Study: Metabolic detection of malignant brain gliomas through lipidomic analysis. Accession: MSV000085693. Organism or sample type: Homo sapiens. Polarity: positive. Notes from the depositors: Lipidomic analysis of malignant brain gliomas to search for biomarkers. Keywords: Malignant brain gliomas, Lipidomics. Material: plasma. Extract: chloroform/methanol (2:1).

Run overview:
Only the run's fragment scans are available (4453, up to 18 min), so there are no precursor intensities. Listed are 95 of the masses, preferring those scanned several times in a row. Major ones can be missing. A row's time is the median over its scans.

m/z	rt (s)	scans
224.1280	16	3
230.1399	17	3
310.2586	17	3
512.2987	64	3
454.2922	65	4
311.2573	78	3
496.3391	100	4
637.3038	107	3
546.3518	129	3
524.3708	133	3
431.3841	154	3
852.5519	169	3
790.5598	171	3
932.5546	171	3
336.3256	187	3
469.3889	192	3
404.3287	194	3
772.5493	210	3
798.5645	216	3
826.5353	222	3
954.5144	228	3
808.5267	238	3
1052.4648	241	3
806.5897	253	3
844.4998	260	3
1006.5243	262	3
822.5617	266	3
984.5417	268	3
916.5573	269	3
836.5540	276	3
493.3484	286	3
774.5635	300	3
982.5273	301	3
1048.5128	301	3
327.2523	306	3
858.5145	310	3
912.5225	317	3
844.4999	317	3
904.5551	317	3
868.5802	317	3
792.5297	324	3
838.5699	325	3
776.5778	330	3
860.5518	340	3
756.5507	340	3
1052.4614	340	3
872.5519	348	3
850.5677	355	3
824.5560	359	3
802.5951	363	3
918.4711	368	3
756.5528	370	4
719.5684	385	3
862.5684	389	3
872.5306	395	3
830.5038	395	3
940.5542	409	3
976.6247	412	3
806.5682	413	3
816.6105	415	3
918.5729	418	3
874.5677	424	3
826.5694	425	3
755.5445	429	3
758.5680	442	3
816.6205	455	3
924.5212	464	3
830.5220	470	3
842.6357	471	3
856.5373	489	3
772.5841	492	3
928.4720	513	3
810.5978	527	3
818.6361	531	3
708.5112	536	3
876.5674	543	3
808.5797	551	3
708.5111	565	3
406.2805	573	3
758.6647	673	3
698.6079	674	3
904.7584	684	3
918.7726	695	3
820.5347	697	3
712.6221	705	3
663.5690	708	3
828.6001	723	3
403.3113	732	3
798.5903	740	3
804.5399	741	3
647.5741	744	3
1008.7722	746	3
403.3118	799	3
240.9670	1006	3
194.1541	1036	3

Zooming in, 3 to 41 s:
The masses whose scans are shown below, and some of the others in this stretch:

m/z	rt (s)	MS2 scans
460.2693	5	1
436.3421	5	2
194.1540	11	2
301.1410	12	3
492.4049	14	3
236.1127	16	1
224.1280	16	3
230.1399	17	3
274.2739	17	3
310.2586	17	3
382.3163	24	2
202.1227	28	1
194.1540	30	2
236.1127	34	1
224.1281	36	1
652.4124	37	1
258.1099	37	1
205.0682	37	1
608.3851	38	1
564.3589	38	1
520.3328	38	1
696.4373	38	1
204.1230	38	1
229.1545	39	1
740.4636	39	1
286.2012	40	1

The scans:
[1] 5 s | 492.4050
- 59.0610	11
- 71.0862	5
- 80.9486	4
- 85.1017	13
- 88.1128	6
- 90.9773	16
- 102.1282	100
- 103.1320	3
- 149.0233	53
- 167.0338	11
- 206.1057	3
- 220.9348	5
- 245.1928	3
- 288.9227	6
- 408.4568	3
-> Best ion formula, uncertain: C30H54NO4+. Likely class: Benzene and substituted derivatives. A better scan would help confirm this.

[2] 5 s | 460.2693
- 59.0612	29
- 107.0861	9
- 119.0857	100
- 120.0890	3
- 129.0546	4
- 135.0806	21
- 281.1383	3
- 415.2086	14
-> By mass alone: 119.0857 C9H11+, 107.0861 C8H11+, 59.0612 C2H7N2+. No confident formula. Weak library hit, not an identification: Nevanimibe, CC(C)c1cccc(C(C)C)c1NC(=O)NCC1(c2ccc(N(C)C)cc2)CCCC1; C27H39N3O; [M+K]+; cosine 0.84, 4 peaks.

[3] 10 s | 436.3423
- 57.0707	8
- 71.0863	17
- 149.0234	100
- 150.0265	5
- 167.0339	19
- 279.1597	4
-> Fragments: 167.0339 C8H7O4+, 149.0234 C8H5O3+, 71.0863 C5H11+. Likely formula C26H42O4 ([M+NH4]+, ion C26H46NO4+). Likely class: Benzene and substituted derivatives.
Structure candidates for C26H42O4 [M+NH4]+, most likely first: Dinonyl phthalate, CCCCCCCCCOC(=O)c1ccccc1C(=O)OCCCCCCCCC (11%); Octyl decyl phthalate, CCCCCCCCCCOC(=O)c1ccccc1C(=O)OCCCCCCCC (5%); 1-O-heptyl 2-O-undecyl benzene-1,2-dicarboxylate, CCCCCCCCCCCOC(=O)c1ccccc1C(=O)OCCCCCCC (4%); bis(2-ethylheptyl) benzene-1,2-dicarboxylate, CCCCCC(CC)COC(=O)c1ccccc1C(=O)OCC(CC)CCCCC (3%); something else (77%)

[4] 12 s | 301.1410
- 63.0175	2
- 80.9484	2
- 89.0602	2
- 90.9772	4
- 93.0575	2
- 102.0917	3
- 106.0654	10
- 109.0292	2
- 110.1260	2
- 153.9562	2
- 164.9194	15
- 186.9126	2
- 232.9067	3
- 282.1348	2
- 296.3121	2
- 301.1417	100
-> By mass alone: 109.0292 C6H5O2+, 106.0654 C7H8N+, 89.0602 C4H9O2+. Commonly read as 89.0602 (polyethylene glycol unit), though other structures fit. No confident formula. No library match.

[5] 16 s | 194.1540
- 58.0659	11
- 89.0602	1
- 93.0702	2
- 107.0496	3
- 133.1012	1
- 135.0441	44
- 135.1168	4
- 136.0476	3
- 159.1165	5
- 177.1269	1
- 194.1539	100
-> Mass differences fit H2O + NH3 to 159.1165. Assigned product ions: 159.1165 C12H15+, 135.1168 C10H15+, 107.0496 C7H7O+, 58.0659 C3H8N+. Likely formula C12H19NO ([M+H]+, ion C12H20NO+).

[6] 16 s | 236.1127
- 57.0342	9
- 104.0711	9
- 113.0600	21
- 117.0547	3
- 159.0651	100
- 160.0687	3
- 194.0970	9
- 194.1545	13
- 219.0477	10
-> Peaks explained: 159.0651 C7H11O4+, 113.0600 C6H9O2+, 57.0342 C3H5O+. [M+NH4]+ of C9H14O6; probably triacetin, CC(=O)OCC(COC(C)=O)OC(C)=O or a near isomer.
Structure candidates for C9H14O6 [M+NH4]+, most likely first: triacetin, CC(=O)OCC(COC(C)=O)OC(C)=O (42%); 1,1-diacetyloxypropan-2-yl acetate, CC(=O)OC(C)C(OC(C)=O)OC(C)=O (4%); something else (54%)

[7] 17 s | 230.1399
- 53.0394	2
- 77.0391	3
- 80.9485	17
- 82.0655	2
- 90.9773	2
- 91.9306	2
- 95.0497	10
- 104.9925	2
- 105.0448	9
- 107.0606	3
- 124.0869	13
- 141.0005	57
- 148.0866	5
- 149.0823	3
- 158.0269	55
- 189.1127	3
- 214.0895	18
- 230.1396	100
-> Best ion formula, uncertain: C12H16N5+. This spectrum alone may not be enough to confirm it. Much of the strong signal is not assigned to this ion.

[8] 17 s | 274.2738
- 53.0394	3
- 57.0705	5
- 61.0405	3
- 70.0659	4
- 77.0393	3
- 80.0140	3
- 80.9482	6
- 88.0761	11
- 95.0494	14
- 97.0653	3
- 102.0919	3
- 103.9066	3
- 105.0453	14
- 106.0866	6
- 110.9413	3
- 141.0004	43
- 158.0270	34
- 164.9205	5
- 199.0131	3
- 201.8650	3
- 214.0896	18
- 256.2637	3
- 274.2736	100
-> Assigned ions: 57.0705 C4H9+, 53.0394 C4H5+. Ion formula C16H36NO2+; adduct and structure open.

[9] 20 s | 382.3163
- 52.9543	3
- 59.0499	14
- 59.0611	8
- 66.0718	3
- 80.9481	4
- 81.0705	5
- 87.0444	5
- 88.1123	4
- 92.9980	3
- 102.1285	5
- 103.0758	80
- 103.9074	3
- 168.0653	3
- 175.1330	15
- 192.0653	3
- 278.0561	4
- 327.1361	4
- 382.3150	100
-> By mass alone: 102.1285 C6H16N+, 87.0444 C4H7O2+, 81.0705 C6H9+, 59.0611 C2H7N2+, 59.0499 C3H7O+. Formula candidates: C20H40N5O2+, score 0.27. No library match.

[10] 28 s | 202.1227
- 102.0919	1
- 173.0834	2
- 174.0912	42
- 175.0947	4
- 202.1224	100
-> Mass differences fit C2H4 to 174.0912. Tentatively 6-ethoxy-2,4-dimethylquinoline, CCOc1ccc2nc(C)cc(C)c2c1 (C13H15NO, [M+H]+).
Structure candidates for C13H15NO [M+H]+, most likely first: 6-ethoxy-2,4-dimethylquinoline, CCOc1ccc2nc(C)cc(C)c2c1 (66%); something else (34%)

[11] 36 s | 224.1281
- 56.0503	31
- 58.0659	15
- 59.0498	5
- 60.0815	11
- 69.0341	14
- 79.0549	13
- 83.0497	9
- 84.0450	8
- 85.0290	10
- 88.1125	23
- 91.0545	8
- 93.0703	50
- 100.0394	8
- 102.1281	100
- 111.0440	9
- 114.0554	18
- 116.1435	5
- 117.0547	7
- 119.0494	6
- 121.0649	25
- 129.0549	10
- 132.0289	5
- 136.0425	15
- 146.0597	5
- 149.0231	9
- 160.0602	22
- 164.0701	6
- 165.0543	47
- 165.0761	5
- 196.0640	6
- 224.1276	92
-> Mass differences fit C3H9N to 165.0543. Fragments: 165.0543 C9H9O3+, 121.0649 C8H9O+, 114.0554 C5H8NO2+, 93.0703 C7H9+, 88.1125 C5H14N+, 56.0503 C3H6N+. Best ion formula, uncertain: C12H18NO3+.

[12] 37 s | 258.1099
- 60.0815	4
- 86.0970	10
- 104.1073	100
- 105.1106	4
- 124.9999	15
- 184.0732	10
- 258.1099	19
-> Peaks explained: 124.9999 C2H6O4P+, 104.1073 C5H14NO+, 86.0970 C5H12N+, 60.0815 C3H10N+. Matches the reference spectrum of Glycero-3-phosphocholine. Formula C8H21NO6P, ion [M]+, structure O(CC[N+](C)(C)C)P(=O)(O)OCC(O)CO. Class: Glycerophospholipids.

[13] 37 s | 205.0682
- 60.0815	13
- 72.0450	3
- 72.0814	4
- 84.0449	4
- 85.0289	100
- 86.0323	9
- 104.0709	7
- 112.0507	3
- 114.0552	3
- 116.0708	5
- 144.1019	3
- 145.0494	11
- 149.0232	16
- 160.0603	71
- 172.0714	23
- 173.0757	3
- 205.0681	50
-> Ion formula C6H14NaO6+; adduct and structure open. A better scan would help confirm this.

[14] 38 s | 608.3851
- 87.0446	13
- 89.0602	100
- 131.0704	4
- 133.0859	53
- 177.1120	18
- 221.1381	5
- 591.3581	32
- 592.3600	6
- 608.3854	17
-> Peaks explained: 221.1381 C10H21O5+, 177.1120 C8H17O4+, 133.0859 C6H13O3+, 89.0602 C4H9O2+, 87.0446 C4H7O2+. Formula C26H54O14, ion [M+NH4]+. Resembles HO-PEG13-OH (OCCOCCOCCOCCOCCOCCOCCOCCOCCOCCOCCOCCOCCO) but not peak for peak; possibly an isomer.

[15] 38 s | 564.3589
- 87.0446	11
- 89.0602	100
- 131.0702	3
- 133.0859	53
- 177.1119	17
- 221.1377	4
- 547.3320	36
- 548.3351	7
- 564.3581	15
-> Fragments: 133.0859 C6H13O3+, 89.0602 C4H9O2+. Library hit: dodecaethylene glycol; C24H50O13; [M+NH4]+; OCCOCCOCCOCCOCCOCCOCCOCCOCCOCCOCCOCCO. Class: Organic oxygen compounds / Organooxygen compounds.

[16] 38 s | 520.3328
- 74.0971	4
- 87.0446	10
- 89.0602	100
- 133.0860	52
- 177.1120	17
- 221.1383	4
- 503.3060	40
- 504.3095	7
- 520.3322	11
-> Losses: H3N (ammonia) to 503.3060. Level 2: undecaethylene glycol | C22H46O12 | [M+NH4]+ | OCCOCCOCCOCCOCCOCCOCCOCCOCCOCCOCCO. Belongs to Organic oxygen compounds / Organooxygen compounds.

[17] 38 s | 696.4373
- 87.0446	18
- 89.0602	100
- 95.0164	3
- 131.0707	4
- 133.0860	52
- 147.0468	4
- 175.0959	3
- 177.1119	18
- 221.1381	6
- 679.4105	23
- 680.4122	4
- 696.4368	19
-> Mass differences fit NH3 to 679.4105. Fragments: 679.4105 C30H63O16+, 133.0860 C6H13O3+, 89.0602 C4H9O2+, 87.0446 C4H7O2+. Likely HO-PEG15-OH, OCCOCCOCCOCCOCCOCCOCCOCCOCCOCCOCCOCCOCCOCCOCCO (C30H62O16, [M+NH4]+). Likely class: Organooxygen compounds.
Structure candidates for C30H62O16 [M+NH4]+, most likely first: HO-PEG15-OH, OCCOCCOCCOCCOCCOCCOCCOCCOCCOCCOCCOCCOCCOCCOCCO (87%); something else (13%)

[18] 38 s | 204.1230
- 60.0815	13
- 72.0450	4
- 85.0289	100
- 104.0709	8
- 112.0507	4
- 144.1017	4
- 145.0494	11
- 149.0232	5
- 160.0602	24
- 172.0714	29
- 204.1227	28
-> Mass differences fit C3H9N to 145.0494. Tentatively Acetylcarnitine, CC(=O)OC(CC(=O)O)C[N+](C)(C)C or a related isomer (C9H18NO4, [M]+).

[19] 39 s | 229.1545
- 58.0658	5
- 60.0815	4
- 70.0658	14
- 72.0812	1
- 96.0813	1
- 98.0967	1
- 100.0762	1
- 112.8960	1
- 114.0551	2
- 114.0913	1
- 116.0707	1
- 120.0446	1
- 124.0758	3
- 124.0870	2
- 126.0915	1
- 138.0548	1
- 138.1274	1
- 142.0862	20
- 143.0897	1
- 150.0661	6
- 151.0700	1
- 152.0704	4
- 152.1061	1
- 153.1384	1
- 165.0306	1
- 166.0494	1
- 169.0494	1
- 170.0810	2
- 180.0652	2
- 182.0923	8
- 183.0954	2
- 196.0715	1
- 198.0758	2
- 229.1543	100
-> Peaks explained: 152.0704 C8H10NO2+, 142.0862 C7H12NO2+, 70.0658 C4H8N+, 58.0658 C3H8N+. Ion formula C11H21N2O3+; adduct and structure open.
Structure candidates for C11H20N2O3 [M]+, most likely first: Tmap, CC(C(=O)N1CCCC1C(=O)[O-])[N+](C)(C)C (10%); something else (90%)

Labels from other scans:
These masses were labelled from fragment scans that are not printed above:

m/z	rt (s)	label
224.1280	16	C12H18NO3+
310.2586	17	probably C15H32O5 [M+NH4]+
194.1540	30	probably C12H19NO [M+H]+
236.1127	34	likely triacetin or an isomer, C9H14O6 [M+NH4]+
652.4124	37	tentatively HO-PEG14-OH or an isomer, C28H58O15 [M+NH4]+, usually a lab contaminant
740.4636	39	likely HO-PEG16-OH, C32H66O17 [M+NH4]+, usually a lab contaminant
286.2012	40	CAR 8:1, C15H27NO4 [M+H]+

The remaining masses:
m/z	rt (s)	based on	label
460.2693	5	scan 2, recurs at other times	unlabelled (perhaps background, or a peak's tail)
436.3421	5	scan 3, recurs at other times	probably C26H42O4 [M+NH4]+ (perhaps background, or a peak's tail)
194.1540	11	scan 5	probably C12H19NO [M+H]+
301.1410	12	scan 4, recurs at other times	unlabelled (perhaps background, or a peak's tail)
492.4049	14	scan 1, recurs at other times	tentatively C30H54NO4+ (perhaps background, or a peak's tail)
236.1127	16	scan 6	likely triacetin or an isomer, C9H14O6 [M+NH4]+
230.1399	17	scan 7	tentatively C12H16N5+ (the spectrum may be mixed)
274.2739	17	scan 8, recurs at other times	probably C16H36NO2+ (perhaps background, or a peak's tail)
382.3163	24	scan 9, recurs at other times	unlabelled (perhaps background, or a peak's tail)
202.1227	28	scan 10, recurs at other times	tentatively 6-ethoxy-2,4-dimethylquinoline, C13H15NO [M+H]+ (perhaps background, or a peak's tail)
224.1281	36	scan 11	tentatively C12H18NO3+
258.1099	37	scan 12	putatively Glycero-3-phosphocholine, C8H21NO6P [M]+
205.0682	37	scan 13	probably C6H14NaO6+
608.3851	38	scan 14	tentatively HO-PEG13-OH or an isomer, C26H54O14 [M+NH4]+, usually a lab contaminant
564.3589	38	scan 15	putatively dodecaethylene glycol, C24H50O13 [M+NH4]+, usually a lab contaminant
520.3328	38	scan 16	putatively undecaethylene glycol, C22H46O12 [M+NH4]+, usually a lab contaminant
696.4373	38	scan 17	likely HO-PEG15-OH, C30H62O16 [M+NH4]+, usually a lab contaminant
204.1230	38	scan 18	tentatively Acetylcarnitine or an isomer, C9H18NO4 [M]+
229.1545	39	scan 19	C11H21N2O3+